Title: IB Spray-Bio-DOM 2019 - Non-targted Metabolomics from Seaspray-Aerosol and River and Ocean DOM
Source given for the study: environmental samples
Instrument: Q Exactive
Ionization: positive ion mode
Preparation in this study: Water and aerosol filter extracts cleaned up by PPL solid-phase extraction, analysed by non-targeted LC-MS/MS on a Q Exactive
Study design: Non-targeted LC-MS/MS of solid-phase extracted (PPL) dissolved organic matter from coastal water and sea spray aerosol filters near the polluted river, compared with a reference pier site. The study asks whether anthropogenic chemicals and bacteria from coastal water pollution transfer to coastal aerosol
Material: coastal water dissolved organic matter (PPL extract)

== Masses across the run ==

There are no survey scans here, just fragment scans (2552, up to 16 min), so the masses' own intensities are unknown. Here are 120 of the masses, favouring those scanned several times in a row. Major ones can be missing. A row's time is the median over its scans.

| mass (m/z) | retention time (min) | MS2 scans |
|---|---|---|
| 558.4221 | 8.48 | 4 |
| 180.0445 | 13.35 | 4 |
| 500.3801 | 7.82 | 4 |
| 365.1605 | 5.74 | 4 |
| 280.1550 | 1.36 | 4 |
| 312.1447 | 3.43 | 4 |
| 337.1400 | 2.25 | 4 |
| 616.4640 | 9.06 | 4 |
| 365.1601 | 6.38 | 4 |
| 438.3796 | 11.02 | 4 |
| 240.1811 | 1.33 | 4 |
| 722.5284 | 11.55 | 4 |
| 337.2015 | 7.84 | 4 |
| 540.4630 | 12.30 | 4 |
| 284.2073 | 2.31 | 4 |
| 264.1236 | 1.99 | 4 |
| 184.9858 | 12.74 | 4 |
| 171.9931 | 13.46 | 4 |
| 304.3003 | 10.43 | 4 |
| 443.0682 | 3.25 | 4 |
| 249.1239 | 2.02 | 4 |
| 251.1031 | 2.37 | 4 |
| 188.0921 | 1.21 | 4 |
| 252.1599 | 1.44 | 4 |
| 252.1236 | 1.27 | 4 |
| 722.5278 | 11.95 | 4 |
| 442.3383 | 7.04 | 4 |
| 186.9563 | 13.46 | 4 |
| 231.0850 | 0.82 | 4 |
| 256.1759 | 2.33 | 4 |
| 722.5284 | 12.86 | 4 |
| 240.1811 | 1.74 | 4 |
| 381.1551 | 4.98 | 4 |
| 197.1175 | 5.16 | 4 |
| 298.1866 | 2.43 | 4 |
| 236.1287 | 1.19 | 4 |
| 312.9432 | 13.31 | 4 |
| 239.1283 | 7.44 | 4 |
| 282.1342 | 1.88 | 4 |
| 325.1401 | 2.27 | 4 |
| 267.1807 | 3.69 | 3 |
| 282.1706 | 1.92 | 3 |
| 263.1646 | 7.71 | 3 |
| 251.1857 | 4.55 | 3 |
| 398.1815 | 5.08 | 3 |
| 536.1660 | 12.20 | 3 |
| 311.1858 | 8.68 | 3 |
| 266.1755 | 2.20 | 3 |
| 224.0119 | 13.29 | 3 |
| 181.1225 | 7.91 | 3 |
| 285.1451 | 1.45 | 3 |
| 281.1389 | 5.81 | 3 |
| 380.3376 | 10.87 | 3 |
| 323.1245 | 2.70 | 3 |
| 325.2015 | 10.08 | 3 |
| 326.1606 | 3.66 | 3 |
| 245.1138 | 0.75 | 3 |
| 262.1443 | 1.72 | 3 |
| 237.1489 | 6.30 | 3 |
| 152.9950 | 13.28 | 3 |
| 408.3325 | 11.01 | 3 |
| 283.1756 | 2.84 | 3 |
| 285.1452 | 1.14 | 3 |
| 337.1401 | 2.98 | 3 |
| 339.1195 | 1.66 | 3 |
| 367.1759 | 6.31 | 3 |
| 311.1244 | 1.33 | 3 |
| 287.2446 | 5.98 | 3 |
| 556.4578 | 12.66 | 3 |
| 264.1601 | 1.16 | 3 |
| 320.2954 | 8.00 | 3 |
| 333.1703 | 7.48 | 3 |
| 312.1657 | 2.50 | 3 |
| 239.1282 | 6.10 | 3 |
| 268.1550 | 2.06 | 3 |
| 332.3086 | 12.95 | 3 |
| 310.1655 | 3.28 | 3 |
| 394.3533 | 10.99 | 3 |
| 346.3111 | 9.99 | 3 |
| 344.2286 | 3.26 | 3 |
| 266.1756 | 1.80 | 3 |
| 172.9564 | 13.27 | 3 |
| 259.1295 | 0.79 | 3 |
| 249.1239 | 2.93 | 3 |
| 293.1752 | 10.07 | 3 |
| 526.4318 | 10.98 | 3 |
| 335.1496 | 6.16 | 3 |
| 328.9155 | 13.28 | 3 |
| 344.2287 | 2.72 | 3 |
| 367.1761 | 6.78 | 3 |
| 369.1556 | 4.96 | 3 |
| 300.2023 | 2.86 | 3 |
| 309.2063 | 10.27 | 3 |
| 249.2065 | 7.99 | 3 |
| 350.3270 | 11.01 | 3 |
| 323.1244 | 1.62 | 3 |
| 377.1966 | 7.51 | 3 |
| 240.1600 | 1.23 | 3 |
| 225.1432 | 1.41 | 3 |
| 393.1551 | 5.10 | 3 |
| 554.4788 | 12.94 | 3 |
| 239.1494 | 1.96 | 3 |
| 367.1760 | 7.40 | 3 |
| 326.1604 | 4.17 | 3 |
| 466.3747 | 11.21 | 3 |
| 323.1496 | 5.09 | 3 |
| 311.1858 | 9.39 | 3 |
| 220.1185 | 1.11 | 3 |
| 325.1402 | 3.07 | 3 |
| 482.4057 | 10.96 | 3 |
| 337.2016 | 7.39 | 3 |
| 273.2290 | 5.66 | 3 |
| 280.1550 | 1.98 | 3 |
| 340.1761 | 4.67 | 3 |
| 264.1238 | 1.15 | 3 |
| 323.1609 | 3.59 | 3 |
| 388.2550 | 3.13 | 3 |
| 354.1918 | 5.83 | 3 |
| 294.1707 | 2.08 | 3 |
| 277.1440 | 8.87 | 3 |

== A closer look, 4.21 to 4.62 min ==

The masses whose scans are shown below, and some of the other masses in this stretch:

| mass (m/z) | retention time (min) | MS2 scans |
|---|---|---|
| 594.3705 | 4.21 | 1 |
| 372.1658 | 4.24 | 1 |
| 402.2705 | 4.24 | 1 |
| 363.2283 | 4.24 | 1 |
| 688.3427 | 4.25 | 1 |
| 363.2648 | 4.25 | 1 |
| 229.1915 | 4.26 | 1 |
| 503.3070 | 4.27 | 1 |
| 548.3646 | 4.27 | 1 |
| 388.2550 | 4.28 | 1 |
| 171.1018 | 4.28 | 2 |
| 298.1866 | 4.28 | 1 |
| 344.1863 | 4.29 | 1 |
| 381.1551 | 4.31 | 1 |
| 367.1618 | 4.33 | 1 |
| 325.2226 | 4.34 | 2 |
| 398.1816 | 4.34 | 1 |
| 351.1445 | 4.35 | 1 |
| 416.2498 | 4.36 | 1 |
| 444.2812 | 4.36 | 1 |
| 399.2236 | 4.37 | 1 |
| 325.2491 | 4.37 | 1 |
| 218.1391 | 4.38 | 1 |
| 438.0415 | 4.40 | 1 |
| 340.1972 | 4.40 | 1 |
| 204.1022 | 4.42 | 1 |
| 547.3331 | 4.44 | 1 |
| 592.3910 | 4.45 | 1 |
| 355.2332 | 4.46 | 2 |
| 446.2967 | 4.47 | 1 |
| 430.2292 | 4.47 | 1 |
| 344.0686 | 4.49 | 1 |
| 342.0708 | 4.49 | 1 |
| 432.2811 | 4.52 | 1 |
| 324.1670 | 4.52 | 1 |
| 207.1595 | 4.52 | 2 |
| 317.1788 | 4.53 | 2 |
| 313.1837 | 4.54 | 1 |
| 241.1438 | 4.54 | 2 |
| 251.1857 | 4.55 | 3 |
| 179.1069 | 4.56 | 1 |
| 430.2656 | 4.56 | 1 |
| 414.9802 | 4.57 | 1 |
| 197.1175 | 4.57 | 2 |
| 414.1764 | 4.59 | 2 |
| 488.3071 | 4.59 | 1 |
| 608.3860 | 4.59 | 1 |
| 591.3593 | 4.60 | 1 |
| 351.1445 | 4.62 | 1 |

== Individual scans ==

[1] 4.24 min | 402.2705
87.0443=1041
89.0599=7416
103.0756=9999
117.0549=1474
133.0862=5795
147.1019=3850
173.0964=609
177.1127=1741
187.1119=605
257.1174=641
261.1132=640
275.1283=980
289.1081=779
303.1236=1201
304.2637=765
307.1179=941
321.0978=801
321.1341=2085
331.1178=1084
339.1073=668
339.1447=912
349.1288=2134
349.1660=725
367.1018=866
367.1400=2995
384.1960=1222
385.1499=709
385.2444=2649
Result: [M+NH4]+ of C17H36O9; a weak lead is COCCOCCOCCOCCOCCOCCOCCOCCO or something close to it. Estimated probability 0.52.
Peak formulas, by exact mass:
- 385.2444: C17H37O9+
- 187.1119: C13H15O+
- 177.1127: C8H17O4+
- 173.0964: C12H13O+
- 147.1019: C7H15O3+
- 133.0862: C6H13O3+
- 117.0549: C5H9O3+
- 103.0756: C5H11O2+
- 89.0599: C4H9O2+
- 87.0443: C4H7O2+
Ranked candidates for C17H36O9 [M+NH4]+:
- COCCOCCOCCOCCOCCOCCOCCOCCO (35%)
- not listed (65%)

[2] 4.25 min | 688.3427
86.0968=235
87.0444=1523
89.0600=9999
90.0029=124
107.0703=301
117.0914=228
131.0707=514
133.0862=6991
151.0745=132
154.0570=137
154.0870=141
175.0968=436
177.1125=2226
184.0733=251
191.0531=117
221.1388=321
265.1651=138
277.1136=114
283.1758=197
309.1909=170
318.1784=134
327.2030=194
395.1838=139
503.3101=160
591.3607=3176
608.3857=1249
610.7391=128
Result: Best ion formula, uncertain: C26H58NO17S+. Estimated probability 0.61.
Peak formulas, by exact mass:
- 591.3607: C26H55O14+
- 177.1125: C8H17O4+
- 175.0968: C8H15O4+
- 133.0862: C6H13O3+
- 131.0707: C6H11O3+
- 89.0600: C4H9O2+
- 87.0444: C4H7O2+
Ranked candidates for C26H54O17S [M+NH4]+:
- O=S(=O)(O)OCCOCCOCCOCCOCCOCCOCCOCCOCCOCCOCCOCCOCCO (49%)
- not listed (51%)

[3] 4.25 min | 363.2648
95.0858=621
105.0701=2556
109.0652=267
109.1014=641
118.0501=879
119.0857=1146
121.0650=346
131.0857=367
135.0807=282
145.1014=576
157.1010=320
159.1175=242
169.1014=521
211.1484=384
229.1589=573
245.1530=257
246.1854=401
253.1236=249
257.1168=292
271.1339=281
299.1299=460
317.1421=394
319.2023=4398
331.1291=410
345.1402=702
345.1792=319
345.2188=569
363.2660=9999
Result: Best ion formula, uncertain: C21H35N2O3+. Estimated probability 0.78.
Peak formulas, by exact mass:
- 363.2660: C21H35N2O3+ (precursor)
- 319.2023: C18H27N2O3+
- 246.1854: C16H24NO+
- 229.1589: C16H21O+
- 169.1014: C13H13+
- 159.1175: C12H15+
- 157.1010: C12H13+
- 145.1014: C11H13+
- 135.0807: C9H11O+
- 131.0857: C10H11+
- 121.0650: C8H9O+
- 119.0857: C9H11+
- 118.0501: C4H8NO3+
- 109.1014: C8H13+
- 109.0652: C7H9O+
- 105.0701: C8H9+
- 95.0858: C7H11+

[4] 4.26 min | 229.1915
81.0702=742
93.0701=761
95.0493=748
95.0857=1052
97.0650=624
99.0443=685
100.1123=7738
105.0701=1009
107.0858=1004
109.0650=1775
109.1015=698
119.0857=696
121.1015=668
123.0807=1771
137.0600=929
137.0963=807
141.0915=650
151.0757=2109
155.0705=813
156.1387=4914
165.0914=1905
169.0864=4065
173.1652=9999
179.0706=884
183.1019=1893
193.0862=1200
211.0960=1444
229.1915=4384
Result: Tentatively N-[6-(propanoylamino)hexyl]propanamide, CCC(=O)NCCCCCCNC(=O)CC (C12H24N2O2, [M+H]+). Estimated probability 0.53. Likely class: Carboxylic acids and derivatives.
Peak formulas, by exact mass:
- 229.1915: C12H25N2O2+ (precursor)
- 173.1652: C9H21N2O+
- 156.1387: C9H18NO+
- 141.0915: C8H13O2+
- 137.0963: C9H13O+
- 123.0807: C8H11O+
- 121.1015: C9H13+
- 119.0857: C9H11+
- 109.1015: C8H13+
- 109.0650: C7H9O+
- 107.0858: C8H11+
- 105.0701: C8H9+
- 100.1123: C6H14N+
- 99.0443: C5H7O2+
- 97.0650: C6H9O+
- 95.0857: C7H11+
- 95.0493: C6H7O+
- 93.0701: C7H9+
- 81.0702: C6H9+
Ranked candidates for C12H24N2O2 [M+H]+:
- N-[6-(propanoylamino)hexyl]propanamide, CCC(=O)NCCCCCCNC(=O)CC (53%)
- not listed (47%)

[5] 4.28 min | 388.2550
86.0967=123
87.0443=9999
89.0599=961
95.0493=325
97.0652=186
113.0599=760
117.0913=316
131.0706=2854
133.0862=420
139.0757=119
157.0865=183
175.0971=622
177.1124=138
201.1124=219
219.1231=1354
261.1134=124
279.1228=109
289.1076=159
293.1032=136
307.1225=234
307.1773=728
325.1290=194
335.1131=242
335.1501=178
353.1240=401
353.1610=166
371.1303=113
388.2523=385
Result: Tentatively Octaethylene glycol, OCCOCCOCCOCCOCCOCCOCCOCCO (C16H34O9, [M+NH4]+). Estimated probability 0.66.
Peak formulas, by exact mass:
- 388.2523: C16H38NO9+ (precursor)
- 175.0971: C8H15O4+
- 133.0862: C6H13O3+
- 131.0706: C6H11O3+
- 113.0599: C6H9O2+
- 89.0599: C4H9O2+
- 87.0443: C4H7O2+
Ranked candidates for C16H34O9 [M+NH4]+:
- Octaethylene glycol, OCCOCCOCCOCCOCCOCCOCCOCCO (66%)
- not listed (34%)

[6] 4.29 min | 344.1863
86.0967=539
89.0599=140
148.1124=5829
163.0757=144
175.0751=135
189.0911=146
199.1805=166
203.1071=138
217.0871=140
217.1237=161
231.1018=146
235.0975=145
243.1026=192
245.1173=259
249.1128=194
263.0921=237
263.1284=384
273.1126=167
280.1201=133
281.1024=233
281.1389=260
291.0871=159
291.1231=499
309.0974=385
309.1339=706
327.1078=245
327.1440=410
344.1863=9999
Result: Best ion formula, uncertain: C20H26NO4+. Estimated probability 0.85.
Peak formulas, by exact mass:
- 344.1863: C20H26NO4+ (precursor)
- 263.1284: C15H19O4+
- 245.1173: C15H17O3+
- 148.1124: C10H14N+
- 86.0967: C5H12N+

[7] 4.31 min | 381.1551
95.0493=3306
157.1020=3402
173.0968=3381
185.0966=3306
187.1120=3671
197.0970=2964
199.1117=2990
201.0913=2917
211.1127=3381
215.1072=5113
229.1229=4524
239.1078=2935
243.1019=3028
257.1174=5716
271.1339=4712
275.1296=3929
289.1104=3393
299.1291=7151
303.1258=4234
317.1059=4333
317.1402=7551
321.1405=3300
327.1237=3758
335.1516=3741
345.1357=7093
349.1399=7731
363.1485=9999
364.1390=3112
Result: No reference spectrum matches. No confident formula. Mass differences fit 3 H2O to 327.1237, C6H12O6 to 201.0913. By mass alone: 95.0493 C6H7O+.

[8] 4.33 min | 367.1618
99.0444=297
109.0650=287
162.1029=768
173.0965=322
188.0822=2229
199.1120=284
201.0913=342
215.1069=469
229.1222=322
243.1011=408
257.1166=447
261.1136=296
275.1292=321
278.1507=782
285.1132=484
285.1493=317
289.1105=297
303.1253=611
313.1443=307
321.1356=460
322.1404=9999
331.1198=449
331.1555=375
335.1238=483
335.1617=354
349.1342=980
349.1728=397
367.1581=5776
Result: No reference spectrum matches. Formula candidates: C16H23N4O6+ 0.18. Mass differences fit CH3NO to 322.1404. By mass alone: 162.1029 C9H12N3+.

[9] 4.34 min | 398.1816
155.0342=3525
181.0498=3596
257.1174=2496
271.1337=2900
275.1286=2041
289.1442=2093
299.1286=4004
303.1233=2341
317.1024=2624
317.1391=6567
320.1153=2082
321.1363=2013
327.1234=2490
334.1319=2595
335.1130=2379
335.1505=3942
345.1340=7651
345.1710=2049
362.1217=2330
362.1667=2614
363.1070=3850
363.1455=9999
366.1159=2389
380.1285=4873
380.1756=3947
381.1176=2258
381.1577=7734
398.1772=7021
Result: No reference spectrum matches. No confident formula. Mass differences fit H2O + NH3 to 363.1455. By mass alone: 155.0342 C7H7O4+.

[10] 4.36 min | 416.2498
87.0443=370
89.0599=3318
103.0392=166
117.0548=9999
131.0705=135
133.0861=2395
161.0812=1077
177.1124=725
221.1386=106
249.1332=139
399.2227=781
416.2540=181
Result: [M+NH4]+ of C17H34O10; a weak lead is COC(=O)COCCOCCOCCOCCOCCOCCOCCO or something close to it. Estimated probability 0.52.
Peak formulas, by exact mass:
- 416.2540: C17H38NO10+ (precursor)
- 399.2227: C17H35O10+
- 177.1124: C8H17O4+
- 161.0812: C7H13O4+
- 133.0861: C6H13O3+
- 117.0548: C5H9O3+
- 89.0599: C4H9O2+
Ranked candidates for C17H34O10 [M+NH4]+:
- COC(=O)COCCOCCOCCOCCOCCOCCOCCO (38%)
- not listed (62%)

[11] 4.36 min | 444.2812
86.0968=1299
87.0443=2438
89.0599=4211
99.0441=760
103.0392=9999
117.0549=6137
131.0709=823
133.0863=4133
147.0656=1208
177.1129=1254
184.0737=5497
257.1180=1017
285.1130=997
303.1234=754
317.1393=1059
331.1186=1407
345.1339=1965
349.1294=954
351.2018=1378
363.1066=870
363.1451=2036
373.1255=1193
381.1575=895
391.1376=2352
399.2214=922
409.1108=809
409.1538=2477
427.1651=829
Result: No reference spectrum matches. No confident formula. By mass alone: 147.0656 C6H11O4+, 133.0863 C6H13O3+, 131.0709 C6H11O3+, 117.0549 C5H9O3+, 103.0392 C4H7O3+, 99.0441 C5H7O2+, 89.0599 C4H9O2+, 87.0443 C4H7O2+, 86.0968 C5H12N+. Commonly read as 133.0863 (polyethylene glycol unit), 89.0599 (polyethylene glycol unit), though other structures fit.

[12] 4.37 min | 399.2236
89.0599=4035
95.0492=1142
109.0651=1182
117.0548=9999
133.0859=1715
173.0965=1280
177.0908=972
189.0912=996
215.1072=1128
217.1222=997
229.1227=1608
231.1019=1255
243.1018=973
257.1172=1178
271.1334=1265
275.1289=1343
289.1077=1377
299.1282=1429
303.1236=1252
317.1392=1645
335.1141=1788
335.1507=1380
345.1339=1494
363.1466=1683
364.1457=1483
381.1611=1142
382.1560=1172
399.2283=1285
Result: Appears at about the same time as scan 10, and the two masses fit one molecule, C17H34O10, as [M+NH4]+ there and [M+H]+ here. [M+H]+ of C17H34O10; a weak lead is COC(=O)COCCOCCOCCOCCOCCOCCOCCO or something close to it.

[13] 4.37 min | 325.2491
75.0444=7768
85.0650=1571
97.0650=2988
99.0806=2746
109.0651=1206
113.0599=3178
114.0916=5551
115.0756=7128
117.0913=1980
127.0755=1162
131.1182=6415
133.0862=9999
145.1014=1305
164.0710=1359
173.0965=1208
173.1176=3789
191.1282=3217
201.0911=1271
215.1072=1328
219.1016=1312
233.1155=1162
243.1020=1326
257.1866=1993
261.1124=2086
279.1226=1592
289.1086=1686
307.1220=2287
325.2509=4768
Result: Best ion formula, uncertain: C18H33N2O3+. A better scan would help confirm this. Estimated probability 0.79.
Peak formulas, by exact mass:
- 325.2509: C18H33N2O3+ (precursor)
- 257.1866: C13H25N2O3+
- 173.1176: C9H17O3+
- 173.0965: C12H13O+
- 164.0710: C9H10NO2+
- 145.1014: C11H13+
- 131.1182: C6H15N2O+
- 127.0755: C7H11O2+
- 117.0913: C6H13O2+
- 115.0756: C6H11O2+
- 114.0916: C6H12NO+
- 113.0599: C6H9O2+
- 109.0651: C7H9O+
- 99.0806: C6H11O+
- 97.0650: C6H9O+
- 85.0650: C5H9O+
- 75.0444: C3H7O2+

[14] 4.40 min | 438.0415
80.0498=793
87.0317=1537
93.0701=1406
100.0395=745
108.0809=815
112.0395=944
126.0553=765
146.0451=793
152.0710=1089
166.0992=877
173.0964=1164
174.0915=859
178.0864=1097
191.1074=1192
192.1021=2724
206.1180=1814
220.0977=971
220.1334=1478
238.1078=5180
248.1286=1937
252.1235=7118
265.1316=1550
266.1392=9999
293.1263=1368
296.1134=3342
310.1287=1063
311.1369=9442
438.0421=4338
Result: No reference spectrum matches. No confident formula. By mass alone: 152.0710 C8H10NO2+, 146.0451 C5H8NO4+, 126.0553 C6H8NO2+, 112.0395 C5H6NO2+, 108.0809 C7H10N+, 100.0395 C4H6NO2+, 93.0701 C7H9+, 80.0498 C5H6N+.

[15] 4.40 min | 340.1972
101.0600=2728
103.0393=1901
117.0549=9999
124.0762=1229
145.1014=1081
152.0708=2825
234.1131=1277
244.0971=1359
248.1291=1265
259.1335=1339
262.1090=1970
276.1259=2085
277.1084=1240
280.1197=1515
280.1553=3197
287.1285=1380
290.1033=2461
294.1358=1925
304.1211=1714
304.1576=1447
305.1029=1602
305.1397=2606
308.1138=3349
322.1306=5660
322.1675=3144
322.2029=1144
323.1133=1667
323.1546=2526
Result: Composition C14H30NO8+; not identified further. A better scan would help confirm this. Much of the strong signal is not assigned to this ion.

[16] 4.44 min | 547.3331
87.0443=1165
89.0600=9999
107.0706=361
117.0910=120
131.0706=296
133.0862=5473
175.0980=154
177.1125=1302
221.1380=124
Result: Likely dodecaethylene glycol, OCCOCCOCCOCCOCCOCCOCCOCCOCCOCCOCCOCCO (C24H50O13, [M+H]+). Estimated probability 0.84.
Peak formulas, by exact mass:
- 177.1125: C8H17O4+ from *CCOCCOCCOCCO
- 133.0862: C6H13O3+ from *CCOCCOCCO
- 89.0600: C4H9O2+ from *CCOCCO
- 87.0443: C4H7O2+
Ranked candidates for C24H50O13 [M+H]+:
- dodecaethylene glycol, OCCOCCOCCOCCOCCOCCOCCOCCOCCOCCOCCOCCO (84%)
- not listed (16%)

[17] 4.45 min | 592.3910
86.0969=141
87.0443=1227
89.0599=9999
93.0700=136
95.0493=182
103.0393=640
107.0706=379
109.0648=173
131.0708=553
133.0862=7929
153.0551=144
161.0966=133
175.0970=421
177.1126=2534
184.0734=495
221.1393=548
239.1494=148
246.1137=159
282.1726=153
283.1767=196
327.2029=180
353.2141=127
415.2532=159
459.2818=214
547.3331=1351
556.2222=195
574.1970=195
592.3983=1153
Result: C26H58NO13+; most likely C26H54O13 as [M+NH4]+. No structure assigned. Estimated probability 0.76.
Peak formulas, by exact mass:
- 592.3983: C26H58NO13+ (precursor)
- 547.3331: C24H51O13+
- 221.1393: C10H21O5+
- 177.1126: C8H17O4+
- 175.0970: C8H15O4+
- 133.0862: C6H13O3+
- 131.0708: C6H11O3+
- 103.0393: C4H7O3+
- 89.0599: C4H9O2+
- 87.0443: C4H7O2+
Ranked candidates for C26H54O13 [M+NH4]+:
- CCOCCOCCOCCOCCOCCOCCOCCOCCOCCOCCOCCOCCO (43%)
- OCCOCCOCCOCCOCCOCCCCOCCOCCOCCOCCOCCOCCO (5%)
- not listed (52%)

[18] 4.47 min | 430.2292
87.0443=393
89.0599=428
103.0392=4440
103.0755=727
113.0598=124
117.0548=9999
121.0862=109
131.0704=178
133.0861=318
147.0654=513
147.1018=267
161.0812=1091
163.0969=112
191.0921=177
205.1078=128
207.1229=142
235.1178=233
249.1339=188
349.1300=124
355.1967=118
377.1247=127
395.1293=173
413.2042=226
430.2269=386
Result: Likely COC(=O)COCCOCCOCCOCCOCCOCCOCC(=O)O (C17H32O11, [M+NH4]+). Estimated probability 0.74. Likely class: Carboxylic acids and derivatives.
Peak formulas, by exact mass:
- 430.2269: C17H36NO11+ (precursor)
- 161.0812: C7H13O4+ from *CCOCCOCC(=O)OC
- 147.0654: C6H11O4+
- 117.0548: C5H9O3+ from *CCOCC(=O)OC
- 103.0755: C5H11O2+
- 103.0392: C4H7O3+
- 89.0599: C4H9O2+
Ranked candidates for C17H32O11 [M+NH4]+:
- COC(=O)COCCOCCOCCOCCOCCOCCOCC(=O)O (74%)
- not listed (26%)

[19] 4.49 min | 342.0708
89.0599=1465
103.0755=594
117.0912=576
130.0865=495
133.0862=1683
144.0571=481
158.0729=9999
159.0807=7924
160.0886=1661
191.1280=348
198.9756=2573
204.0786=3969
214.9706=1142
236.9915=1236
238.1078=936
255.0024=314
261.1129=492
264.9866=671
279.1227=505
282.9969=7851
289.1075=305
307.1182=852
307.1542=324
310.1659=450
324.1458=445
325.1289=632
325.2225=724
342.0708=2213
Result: Best ion formula, uncertain: C15H21BrNO3+. Estimated probability 0.65.
Peak formulas, by exact mass:
- 342.0708: C15H21BrNO3+ (precursor)
- 282.9969: C12H12BrO3+
- 264.9866: C12H10BrO2+
- 236.9915: C11H10BrO+
- 214.9706: C8H8BrO2+
- 204.0786: C12H12O3+•
- 198.9756: C8H8BrO+
- 160.0886: C11H12O+•
- 159.0807: C11H11O+
- 158.0729: C11H10O+•
- 130.0865: C6H12NO2+
- 117.0912: C6H13O2+
- 103.0755: C5H11O2+

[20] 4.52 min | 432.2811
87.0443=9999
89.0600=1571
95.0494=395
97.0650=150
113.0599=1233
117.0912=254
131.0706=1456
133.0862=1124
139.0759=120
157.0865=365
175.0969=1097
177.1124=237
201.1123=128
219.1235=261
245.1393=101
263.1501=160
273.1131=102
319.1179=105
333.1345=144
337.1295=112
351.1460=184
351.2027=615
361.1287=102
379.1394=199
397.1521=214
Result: Likely Nonaethylene glycol, OCCOCCOCCOCCOCCOCCOCCOCCOCCO (C18H38O10, [M+NH4]+). Estimated probability 0.79.
Peak formulas, by exact mass:
- 351.2027: C16H31O8+
- 175.0969: C8H15O4+
- 133.0862: C6H13O3+ from *CCOCCOCCO
- 131.0706: C6H11O3+
- 113.0599: C6H9O2+
- 89.0600: C4H9O2+ from *CCOCCO
- 87.0443: C4H7O2+
Ranked candidates for C18H38O10 [M+NH4]+:
- Nonaethylene glycol, OCCOCCOCCOCCOCCOCCOCCOCCOCCO (79%)
- not listed (21%)

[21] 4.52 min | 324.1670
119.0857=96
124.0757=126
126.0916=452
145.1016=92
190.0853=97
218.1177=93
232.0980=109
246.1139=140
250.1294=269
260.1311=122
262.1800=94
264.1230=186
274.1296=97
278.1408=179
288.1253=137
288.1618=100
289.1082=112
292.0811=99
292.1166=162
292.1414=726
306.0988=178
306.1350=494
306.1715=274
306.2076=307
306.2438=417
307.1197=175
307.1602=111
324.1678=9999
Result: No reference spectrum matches. No confident formula. Mass differences fit CH4O to 292.1414. By mass alone: 145.1016 C11H13+, 126.0916 C7H12NO+, 124.0757 C7H10NO+, 119.0857 C9H11+.

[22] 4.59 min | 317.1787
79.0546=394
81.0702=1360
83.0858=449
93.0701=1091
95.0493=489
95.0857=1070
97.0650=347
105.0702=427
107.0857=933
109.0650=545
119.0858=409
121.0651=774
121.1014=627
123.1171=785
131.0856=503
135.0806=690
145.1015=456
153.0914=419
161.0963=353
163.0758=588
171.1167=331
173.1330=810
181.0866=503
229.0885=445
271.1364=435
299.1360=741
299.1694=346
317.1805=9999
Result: Best ion formula, uncertain: C16H29O4S+. This ion alone may not settle the call. Estimated probability 0.72.
Peak formulas, by exact mass:
- 317.1805: C16H29O4S+ (precursor)
- 271.1364: C14H23O3S+
- 181.0866: C10H13O3+
- 173.1330: C13H17+
- 171.1167: C13H15+
- 163.0758: C10H11O2+
- 161.0963: C11H13O+
- 153.0914: C9H13O2+
- 145.1015: C11H13+
- 135.0806: C9H11O+
- 131.0856: C10H11+
- 123.1171: C9H15+
- 121.1014: C9H13+
- 121.0651: C8H9O+
- 119.0858: C9H11+
- 109.0650: C7H9O+
- 107.0857: C8H11+
- 105.0702: C8H9+
- 97.0650: C6H9O+
- 95.0857: C7H11+
- 95.0493: C6H7O+
- 93.0701: C7H9+
- 83.0858: C6H11+
- 81.0702: C6H9+
- 79.0546: C6H7+

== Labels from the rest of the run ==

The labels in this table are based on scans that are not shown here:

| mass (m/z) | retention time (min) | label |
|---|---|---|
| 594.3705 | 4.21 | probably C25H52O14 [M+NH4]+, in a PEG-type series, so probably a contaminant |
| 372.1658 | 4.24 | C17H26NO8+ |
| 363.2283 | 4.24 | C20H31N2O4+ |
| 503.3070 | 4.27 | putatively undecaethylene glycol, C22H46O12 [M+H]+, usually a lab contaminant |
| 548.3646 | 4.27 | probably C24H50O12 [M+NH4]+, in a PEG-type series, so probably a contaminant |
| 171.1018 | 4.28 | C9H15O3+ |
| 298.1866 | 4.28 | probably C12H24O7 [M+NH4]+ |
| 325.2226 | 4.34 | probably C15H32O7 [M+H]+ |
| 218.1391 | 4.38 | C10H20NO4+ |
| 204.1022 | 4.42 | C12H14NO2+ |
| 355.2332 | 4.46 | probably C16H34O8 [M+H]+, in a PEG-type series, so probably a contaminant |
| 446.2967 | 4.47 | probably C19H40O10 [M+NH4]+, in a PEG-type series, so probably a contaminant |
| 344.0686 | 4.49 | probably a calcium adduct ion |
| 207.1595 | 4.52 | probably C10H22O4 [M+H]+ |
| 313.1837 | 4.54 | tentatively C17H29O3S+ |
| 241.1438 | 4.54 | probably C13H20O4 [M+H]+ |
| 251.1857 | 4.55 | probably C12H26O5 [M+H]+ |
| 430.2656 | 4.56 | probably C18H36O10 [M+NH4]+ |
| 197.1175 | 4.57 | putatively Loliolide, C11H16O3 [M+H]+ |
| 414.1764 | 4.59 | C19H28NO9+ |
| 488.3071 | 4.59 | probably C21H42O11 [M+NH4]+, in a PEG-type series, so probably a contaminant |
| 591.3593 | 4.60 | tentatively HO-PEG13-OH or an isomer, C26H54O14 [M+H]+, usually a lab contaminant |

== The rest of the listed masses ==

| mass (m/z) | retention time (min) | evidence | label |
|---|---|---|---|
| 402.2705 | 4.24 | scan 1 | tentatively COCCOCCOCCOCCOCCOCCOCCOCCO or an isomer, C17H36O9 [M+NH4]+, usually a lab contaminant |
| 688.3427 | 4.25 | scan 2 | tentatively C26H58NO17S+, in a PEG-type series, so probably a contaminant |
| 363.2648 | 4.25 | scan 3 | tentatively C21H35N2O3+ |
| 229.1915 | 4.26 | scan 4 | tentatively N-[6-(propanoylamino)hexyl]propanamide, C12H24N2O2 [M+H]+ |
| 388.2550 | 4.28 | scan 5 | tentatively Octaethylene glycol, C16H34O9 [M+NH4]+, usually a lab contaminant |
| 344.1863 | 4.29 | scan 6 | tentatively C20H26NO4+ |
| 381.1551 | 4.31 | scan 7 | not assigned |
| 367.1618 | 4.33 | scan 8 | not assigned |
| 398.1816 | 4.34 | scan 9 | not assigned |
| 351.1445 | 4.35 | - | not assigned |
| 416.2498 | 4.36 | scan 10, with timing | probably [M+NH4]+ of the molecule that gives 399.2236 (tentatively COC(=O)COCCOCCOCCOCCOCCOCCOCCO or an isomer), usually a lab contaminant |
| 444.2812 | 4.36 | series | likely a PEG-type polymer or detergent, one of a series 44.026 Da apart in neutral mass |
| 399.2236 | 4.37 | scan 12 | tentatively COC(=O)COCCOCCOCCOCCOCCOCCOCCO or an isomer, C17H34O10 [M+H]+, usually a lab contaminant |
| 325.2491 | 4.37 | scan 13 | tentatively C18H33N2O3+ |
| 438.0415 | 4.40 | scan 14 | not assigned |
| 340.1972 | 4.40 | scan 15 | probably C14H30NO8+ (the spectrum may be mixed) |
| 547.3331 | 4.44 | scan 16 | likely dodecaethylene glycol, C24H50O13 [M+H]+, usually a lab contaminant |
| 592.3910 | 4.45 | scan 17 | probably C26H54O13 [M+NH4]+, in a PEG-type series, so probably a contaminant |
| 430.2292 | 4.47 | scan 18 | likely COC(=O)COCCOCCOCCOCCOCCOCCOCC(=O)O, C17H32O11 [M+NH4]+, usually a lab contaminant |
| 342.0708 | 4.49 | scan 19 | tentatively C15H21BrNO3+ |
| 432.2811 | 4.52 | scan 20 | likely Nonaethylene glycol, C18H38O10 [M+NH4]+, usually a lab contaminant |
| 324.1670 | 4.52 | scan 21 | not assigned |
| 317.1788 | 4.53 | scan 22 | tentatively C16H29O4S+ |
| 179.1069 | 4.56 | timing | probably [M+H-H2O]+ of the molecule that gives 197.1175 (putatively Loliolide) |
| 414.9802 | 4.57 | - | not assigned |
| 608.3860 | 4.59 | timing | probably [M+NH4]+ of the molecule that gives 591.3593 (tentatively HO-PEG13-OH or an isomer), usually a lab contaminant |
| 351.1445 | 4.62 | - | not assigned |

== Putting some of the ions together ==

- At 4.37 min, 2 masses probably come from one molecule, tentatively COC(=O)COCCOCCOCCOCCOCCOCCOCCO or an isomer (C17H34O10), usually a lab contaminant: 399.2236 [M+H]+ and 416.2498 [M+NH4]+.
- At 4.57 min, 2 masses probably come from one molecule, putatively Loliolide (C11H16O3): 197.1175 [M+H]+ and 179.1069 [M+H-H2O]+.
- At 4.60 min, 2 masses probably come from one molecule, tentatively HO-PEG13-OH or an isomer (C26H54O14), usually a lab contaminant: 591.3593 [M+H]+ and 608.3860 [M+NH4]+.